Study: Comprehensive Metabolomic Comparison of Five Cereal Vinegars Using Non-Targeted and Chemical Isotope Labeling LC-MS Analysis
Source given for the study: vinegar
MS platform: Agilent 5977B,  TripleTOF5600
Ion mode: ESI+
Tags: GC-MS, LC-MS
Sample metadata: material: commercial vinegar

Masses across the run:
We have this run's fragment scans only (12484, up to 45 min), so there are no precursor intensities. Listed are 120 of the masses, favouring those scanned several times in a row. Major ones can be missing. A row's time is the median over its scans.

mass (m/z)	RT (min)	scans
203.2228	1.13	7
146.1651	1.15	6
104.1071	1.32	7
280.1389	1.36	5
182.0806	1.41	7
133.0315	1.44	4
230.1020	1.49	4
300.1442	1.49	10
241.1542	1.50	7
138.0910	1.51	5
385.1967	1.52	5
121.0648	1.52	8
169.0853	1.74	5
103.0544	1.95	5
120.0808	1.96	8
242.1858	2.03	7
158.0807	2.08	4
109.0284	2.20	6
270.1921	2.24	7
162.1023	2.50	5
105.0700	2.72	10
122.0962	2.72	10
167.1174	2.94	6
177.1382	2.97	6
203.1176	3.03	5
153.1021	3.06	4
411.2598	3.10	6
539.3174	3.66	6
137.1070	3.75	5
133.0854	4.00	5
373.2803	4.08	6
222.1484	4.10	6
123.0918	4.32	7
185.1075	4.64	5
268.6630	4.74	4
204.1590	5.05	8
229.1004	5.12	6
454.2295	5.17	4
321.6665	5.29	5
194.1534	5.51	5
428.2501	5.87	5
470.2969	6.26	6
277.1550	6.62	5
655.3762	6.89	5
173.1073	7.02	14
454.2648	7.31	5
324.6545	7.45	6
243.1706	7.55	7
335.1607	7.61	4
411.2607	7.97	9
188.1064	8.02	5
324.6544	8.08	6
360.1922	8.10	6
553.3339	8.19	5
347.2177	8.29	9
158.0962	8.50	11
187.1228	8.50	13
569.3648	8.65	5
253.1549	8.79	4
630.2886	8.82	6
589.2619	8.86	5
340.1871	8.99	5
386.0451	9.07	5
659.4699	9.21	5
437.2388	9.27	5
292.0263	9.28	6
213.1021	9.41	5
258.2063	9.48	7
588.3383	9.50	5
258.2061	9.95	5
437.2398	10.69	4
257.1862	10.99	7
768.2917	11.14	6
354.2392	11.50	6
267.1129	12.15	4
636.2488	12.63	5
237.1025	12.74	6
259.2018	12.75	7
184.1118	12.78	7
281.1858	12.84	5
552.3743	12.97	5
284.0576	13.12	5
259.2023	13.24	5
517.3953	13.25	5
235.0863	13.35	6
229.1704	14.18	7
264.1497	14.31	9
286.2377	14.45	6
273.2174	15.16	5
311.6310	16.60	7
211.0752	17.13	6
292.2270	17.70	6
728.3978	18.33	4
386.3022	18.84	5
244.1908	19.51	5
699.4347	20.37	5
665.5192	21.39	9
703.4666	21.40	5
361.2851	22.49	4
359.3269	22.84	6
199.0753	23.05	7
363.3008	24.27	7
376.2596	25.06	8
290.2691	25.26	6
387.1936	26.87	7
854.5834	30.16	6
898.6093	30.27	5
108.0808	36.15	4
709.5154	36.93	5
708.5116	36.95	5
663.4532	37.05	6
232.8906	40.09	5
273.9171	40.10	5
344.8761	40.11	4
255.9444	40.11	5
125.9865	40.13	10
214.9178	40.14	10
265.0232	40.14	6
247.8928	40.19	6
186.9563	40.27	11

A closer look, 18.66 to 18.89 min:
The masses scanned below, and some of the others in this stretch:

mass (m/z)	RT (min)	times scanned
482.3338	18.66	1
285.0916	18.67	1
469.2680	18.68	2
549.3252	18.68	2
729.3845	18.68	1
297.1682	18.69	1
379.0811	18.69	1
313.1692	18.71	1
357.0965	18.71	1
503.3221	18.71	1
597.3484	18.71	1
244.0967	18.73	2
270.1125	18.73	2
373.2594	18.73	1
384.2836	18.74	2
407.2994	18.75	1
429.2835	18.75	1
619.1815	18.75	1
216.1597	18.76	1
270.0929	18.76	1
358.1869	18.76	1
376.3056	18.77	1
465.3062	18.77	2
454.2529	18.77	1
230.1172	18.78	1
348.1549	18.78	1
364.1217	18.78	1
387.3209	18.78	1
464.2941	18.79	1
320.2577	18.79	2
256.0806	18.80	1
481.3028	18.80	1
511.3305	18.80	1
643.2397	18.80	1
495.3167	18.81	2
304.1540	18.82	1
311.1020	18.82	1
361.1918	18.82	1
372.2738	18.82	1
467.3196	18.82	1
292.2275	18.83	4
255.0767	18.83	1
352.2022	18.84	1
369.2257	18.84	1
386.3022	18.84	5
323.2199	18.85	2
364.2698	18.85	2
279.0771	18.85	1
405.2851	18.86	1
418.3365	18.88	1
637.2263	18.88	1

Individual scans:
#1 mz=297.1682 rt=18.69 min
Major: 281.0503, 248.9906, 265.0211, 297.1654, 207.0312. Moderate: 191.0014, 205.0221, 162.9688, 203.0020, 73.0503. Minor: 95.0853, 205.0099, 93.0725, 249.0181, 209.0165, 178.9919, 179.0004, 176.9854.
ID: Likely siloxane background ion.

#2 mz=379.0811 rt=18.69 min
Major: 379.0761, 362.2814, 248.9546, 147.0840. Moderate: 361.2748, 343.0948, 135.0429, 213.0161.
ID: Ion formula probably C19H16NaO7+. This ion alone may not settle the call.

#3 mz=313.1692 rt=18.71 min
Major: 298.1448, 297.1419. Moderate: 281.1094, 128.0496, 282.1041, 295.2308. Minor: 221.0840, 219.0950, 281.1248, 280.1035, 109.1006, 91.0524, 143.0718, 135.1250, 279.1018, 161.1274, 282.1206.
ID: Likely formula C22H20N2 ([M+H]+, ion C22H21N2+).
Fragment ions:
- 109.1006 C8H13+
- 128.0496 C9H6N+ (loss of C13H15N)
- 298.1448 C21H18N2+•

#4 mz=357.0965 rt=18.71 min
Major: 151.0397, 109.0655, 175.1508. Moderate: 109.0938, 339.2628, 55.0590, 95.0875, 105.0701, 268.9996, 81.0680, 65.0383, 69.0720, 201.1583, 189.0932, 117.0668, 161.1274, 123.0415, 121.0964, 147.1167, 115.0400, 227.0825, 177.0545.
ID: Ion formula probably C19H17O7+.

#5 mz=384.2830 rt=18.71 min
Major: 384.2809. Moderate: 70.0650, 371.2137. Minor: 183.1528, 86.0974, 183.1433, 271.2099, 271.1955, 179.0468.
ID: Fragments with one fitting formula: 86.0974 C5H12N+, 70.0650 C4H8N+. No confident formula. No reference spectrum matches.

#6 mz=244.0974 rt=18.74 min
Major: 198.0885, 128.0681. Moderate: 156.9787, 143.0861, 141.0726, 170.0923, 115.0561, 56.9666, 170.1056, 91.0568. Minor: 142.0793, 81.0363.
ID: Losses from the precursor: C5H7NO3 to 115.0561. Fragments with one fitting formula: 143.0861 C11H11+. No confident formula. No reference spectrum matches.

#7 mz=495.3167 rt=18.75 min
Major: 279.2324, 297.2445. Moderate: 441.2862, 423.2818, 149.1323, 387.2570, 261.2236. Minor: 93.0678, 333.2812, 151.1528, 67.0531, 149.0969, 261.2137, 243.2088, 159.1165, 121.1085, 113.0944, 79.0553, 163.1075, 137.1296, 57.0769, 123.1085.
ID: Ion formula probably C24H47O10+.

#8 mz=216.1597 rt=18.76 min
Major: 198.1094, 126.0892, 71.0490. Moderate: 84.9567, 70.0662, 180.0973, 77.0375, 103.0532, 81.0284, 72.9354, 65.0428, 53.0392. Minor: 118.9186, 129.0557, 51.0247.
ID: Fragments with one fitting formula: 70.0662 C4H8N+, 53.0392 C4H5+. No confident formula. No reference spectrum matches.

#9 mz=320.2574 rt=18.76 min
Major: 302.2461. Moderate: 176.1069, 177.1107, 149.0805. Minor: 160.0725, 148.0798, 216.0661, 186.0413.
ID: Losses from the precursor: H2O to 302.2461. Tentative formulas, best first: C20H34NO2+ 0.94. The first would be C20H33NO2 as [M+H]+. Assuming C20H34NO2+: fragments: 302.2461 C20H32NO+, 176.1069 C11H14NO+. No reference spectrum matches.

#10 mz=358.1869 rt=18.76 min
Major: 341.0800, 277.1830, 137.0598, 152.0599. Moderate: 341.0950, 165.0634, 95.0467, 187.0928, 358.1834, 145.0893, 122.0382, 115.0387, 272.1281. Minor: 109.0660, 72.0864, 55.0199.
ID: Fragments with one fitting formula: 115.0387 C5H7O3+, 109.0660 C7H9O+. No confident formula. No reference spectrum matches.

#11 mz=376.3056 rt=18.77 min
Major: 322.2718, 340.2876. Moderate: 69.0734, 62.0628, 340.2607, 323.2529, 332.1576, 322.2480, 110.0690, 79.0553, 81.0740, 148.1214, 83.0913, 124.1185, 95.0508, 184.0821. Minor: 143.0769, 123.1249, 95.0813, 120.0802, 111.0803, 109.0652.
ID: Ion formula probably C20H42NO5+.

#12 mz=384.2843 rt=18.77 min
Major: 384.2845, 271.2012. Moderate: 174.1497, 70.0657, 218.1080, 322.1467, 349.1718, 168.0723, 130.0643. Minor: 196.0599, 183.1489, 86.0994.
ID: Composition C20H38N3O4+; not identified further.
Fragment ions:
- 70.0657 C4H8N+
- 130.0643 C9H8N+
- 174.1497 C9H20NO2+
- 183.1489 C10H19N2O+
- 196.0599 C9H10NO4+
- 271.2012 C14H27N2O3+ (loss of C6H11NO)
- 384.2845 C20H38N3O4+ precursor
Ranked candidates for C20H37N3O4 [M+H]+:
- CCC(C)C(N)C(=O)NCC1CCC(C(=O)NC(CC(C)C)C(=O)O)CC1: 22%
- CCC(C)C(N)C(=O)NCC1CCC(C(=O)NC(C(=O)O)C(C)CC)CC1: 18%
- CCC(C)C(NC(=O)C1CCC(CNC(=O)C(N)CC(C)C)CC1)C(=O)O: 3%
- none of these: 57%

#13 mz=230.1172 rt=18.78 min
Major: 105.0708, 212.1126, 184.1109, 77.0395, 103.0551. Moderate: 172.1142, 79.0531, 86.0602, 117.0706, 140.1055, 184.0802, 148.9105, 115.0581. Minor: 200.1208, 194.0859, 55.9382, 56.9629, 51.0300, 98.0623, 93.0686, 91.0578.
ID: Likely formula C14H15NO2 ([M+H]+, ion C14H16NO2+).
Fragment ions:
- 77.0395 C6H5+ (loss of C8H11NO2)
- 79.0531 C6H7+ (loss of C8H9NO2)
- 86.0602 C4H8NO+ (loss of C10H8O)
- 103.0551 C8H7+ (loss of C6H9NO2)
- 105.0708 C8H9+ (loss of C6H7NO2)
- 117.0706 C9H9+ (loss of C5H7NO2)
- 184.1109 C13H14N+ (loss of CH2O2)

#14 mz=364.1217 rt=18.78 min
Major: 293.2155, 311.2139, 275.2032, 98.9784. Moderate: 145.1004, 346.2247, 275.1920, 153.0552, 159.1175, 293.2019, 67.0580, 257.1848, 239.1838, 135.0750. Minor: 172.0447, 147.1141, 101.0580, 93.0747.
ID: Fragments with one fitting formula: 159.1175 C12H15+, 153.0552 C8H9O3+. No confident formula. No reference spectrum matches.

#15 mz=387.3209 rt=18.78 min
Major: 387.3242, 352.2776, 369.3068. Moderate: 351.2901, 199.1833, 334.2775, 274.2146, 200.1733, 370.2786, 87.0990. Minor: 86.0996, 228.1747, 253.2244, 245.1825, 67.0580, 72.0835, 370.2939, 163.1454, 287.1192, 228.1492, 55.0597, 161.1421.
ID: Losses from the precursor: NH3 to 370.2939. No confident formula. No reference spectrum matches.

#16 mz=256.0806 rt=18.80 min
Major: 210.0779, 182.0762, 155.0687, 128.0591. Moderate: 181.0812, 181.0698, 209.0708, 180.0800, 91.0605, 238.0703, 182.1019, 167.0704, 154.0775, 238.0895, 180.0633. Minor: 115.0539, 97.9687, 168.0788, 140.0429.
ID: Losses from the precursor: H2O to 238.0703. Fragments with one fitting formula: 115.0539 C9H7+. No confident formula. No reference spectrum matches.

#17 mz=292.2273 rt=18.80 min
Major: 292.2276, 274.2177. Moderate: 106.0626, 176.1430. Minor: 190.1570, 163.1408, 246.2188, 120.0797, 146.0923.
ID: Losses from the precursor: H2O to 274.2177. Tentative formulas, best first: C18H30NO2+ 0.95. The first would be C18H29NO2 as [M+H]+. Assuming C18H30NO2+: fragment formulas: 274.2177 C18H28NO+, 176.1430 C12H18N+. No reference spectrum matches.

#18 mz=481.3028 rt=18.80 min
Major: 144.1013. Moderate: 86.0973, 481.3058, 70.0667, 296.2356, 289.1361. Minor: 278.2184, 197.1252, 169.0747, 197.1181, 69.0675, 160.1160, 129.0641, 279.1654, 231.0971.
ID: Ion formula probably C24H41N4O6+.
Fragment ions:
- 86.0973 C5H12N+
- 144.1013 C7H14NO2+
- 197.1181 C11H17O3+
- 197.1252 C5H17N4O4+
- 481.3058 C24H41N4O6+ precursor

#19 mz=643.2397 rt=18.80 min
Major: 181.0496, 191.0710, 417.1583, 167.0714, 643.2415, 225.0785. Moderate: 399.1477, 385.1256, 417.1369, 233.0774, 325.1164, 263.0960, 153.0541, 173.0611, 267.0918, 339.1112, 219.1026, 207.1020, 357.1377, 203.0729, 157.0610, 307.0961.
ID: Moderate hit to HDPP-syringaresinol, COc1cc(C(=O)C(CO)Oc2c(OC)cc(C3OCC4C(c5cc(OC)c(O)c(OC)c5)OCC34)cc2OC)cc(OC)c1O; C33H38O13 as [M+H]+. The formula is firmer than the structure.
Fragment ions:
- 153.0541 C8H9O3+
- 167.0714 C9H11O3+
- 181.0496 C9H9O4+
- 191.0710 C11H11O3+
- 207.1020 C12H15O3+
- 219.1026 C13H15O3+
- 357.1377 C13H25O11+
- 385.1256 C21H21O7+
- 399.1477 C15H27O12+
- 417.1583 C15H29O13+
- 643.2415 C33H39O13+ precursor

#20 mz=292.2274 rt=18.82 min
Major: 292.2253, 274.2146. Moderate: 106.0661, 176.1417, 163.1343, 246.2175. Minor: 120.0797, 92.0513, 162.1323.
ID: Tentative formulas, best first: C18H30NO2+ 0.90. The first would be C18H29NO2 as [M+H]+. Assuming C18H30NO2+: fragments: 274.2146 C18H28NO+, 120.0797 C8H10N+, 106.0661 C7H8N+. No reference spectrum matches.

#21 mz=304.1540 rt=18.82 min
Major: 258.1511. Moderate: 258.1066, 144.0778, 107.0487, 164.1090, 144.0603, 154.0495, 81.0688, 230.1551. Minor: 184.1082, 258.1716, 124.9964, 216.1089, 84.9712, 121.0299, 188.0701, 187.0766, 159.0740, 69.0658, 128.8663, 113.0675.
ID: Likely formula C17H21NO4 ([M+H]+, ion C17H22NO4+).

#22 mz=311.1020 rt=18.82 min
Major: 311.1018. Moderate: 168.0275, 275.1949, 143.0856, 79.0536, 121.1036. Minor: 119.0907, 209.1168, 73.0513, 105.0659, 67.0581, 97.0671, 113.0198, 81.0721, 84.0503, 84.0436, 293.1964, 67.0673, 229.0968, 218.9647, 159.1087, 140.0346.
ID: Fragments with one fitting formula: 143.0856 C11H11+, 140.0346 C6H6NO3+. No confident formula. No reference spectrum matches.

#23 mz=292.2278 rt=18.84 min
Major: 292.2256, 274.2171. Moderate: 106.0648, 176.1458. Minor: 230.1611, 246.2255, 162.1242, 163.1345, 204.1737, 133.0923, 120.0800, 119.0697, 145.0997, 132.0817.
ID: Likely formula C18H29NO2 ([M+H]+, ion C18H30NO2+).
Fragment ions:
- 106.0648 C7H8N+ (loss of C11H22O2)
- 120.0800 C8H10N+ (loss of C10H20O2)
- 204.1737 C14H22N+ (loss of C4H8O2)
- 274.2171 C18H28NO+ (loss of H2O)
- 292.2256 C18H30NO2+ precursor

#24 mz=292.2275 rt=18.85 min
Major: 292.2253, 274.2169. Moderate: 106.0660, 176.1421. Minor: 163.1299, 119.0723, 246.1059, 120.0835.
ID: Likely formula C18H29NO2 ([M+H]+, ion C18H30NO2+).
Fragment ions:
- 106.0660 C7H8N+ (loss of C11H22O2)
- 176.1421 C12H18N+ (loss of C6H12O2)
- 274.2169 C18H28NO+ (loss of H2O)
- 292.2253 C18H30NO2+ precursor

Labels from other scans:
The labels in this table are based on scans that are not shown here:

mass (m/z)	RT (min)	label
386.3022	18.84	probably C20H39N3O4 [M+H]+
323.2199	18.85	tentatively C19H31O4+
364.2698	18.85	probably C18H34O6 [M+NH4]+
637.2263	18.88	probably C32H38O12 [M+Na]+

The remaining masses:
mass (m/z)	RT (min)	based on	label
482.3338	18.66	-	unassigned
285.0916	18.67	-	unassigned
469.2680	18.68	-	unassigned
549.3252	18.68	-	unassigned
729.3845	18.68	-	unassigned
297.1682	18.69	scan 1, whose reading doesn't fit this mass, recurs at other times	unassigned (perhaps background, or a peak's tail)
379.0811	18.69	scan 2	tentatively C19H16NaO7+
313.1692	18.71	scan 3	probably C22H20N2 [M+H]+
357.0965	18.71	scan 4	tentatively C19H17O7+
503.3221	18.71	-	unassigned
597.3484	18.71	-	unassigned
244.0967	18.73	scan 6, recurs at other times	unassigned (perhaps background, or a peak's tail)
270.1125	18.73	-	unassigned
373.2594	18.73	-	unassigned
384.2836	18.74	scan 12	C20H38N3O4+
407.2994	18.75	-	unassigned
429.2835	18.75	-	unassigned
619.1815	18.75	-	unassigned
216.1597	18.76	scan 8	unassigned
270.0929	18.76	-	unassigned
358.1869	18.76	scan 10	unassigned
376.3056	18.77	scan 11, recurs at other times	tentatively C20H42NO5+ (perhaps background, or a peak's tail)
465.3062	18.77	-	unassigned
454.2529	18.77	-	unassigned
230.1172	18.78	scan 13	probably C14H15NO2 [M+H]+
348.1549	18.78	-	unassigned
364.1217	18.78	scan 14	unassigned
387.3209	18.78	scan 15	unassigned
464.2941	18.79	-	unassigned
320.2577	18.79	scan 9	unassigned
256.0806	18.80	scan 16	unassigned
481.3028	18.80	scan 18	tentatively C24H41N4O6+
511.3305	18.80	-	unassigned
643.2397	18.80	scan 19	tentatively HDPP-syringaresinol or an isomer, C33H38O13 [M+H]+
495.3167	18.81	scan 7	tentatively C24H47O10+
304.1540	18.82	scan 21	probably C17H21NO4 [M+H]+
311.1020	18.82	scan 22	unassigned
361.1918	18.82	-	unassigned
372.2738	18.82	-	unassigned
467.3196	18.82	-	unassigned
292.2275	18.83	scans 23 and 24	probably C18H29NO2 [M+H]+
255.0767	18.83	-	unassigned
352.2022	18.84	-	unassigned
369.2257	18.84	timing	probably [M+Na]+ of the molecule that gives 364.2698 (C18H34O6)
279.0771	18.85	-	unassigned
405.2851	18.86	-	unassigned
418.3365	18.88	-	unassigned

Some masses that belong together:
- At 18.85 min, 2 masses probably come from one molecule, C18H34O6: 364.2698 [M+NH4]+ and 369.2257 [M+Na]+.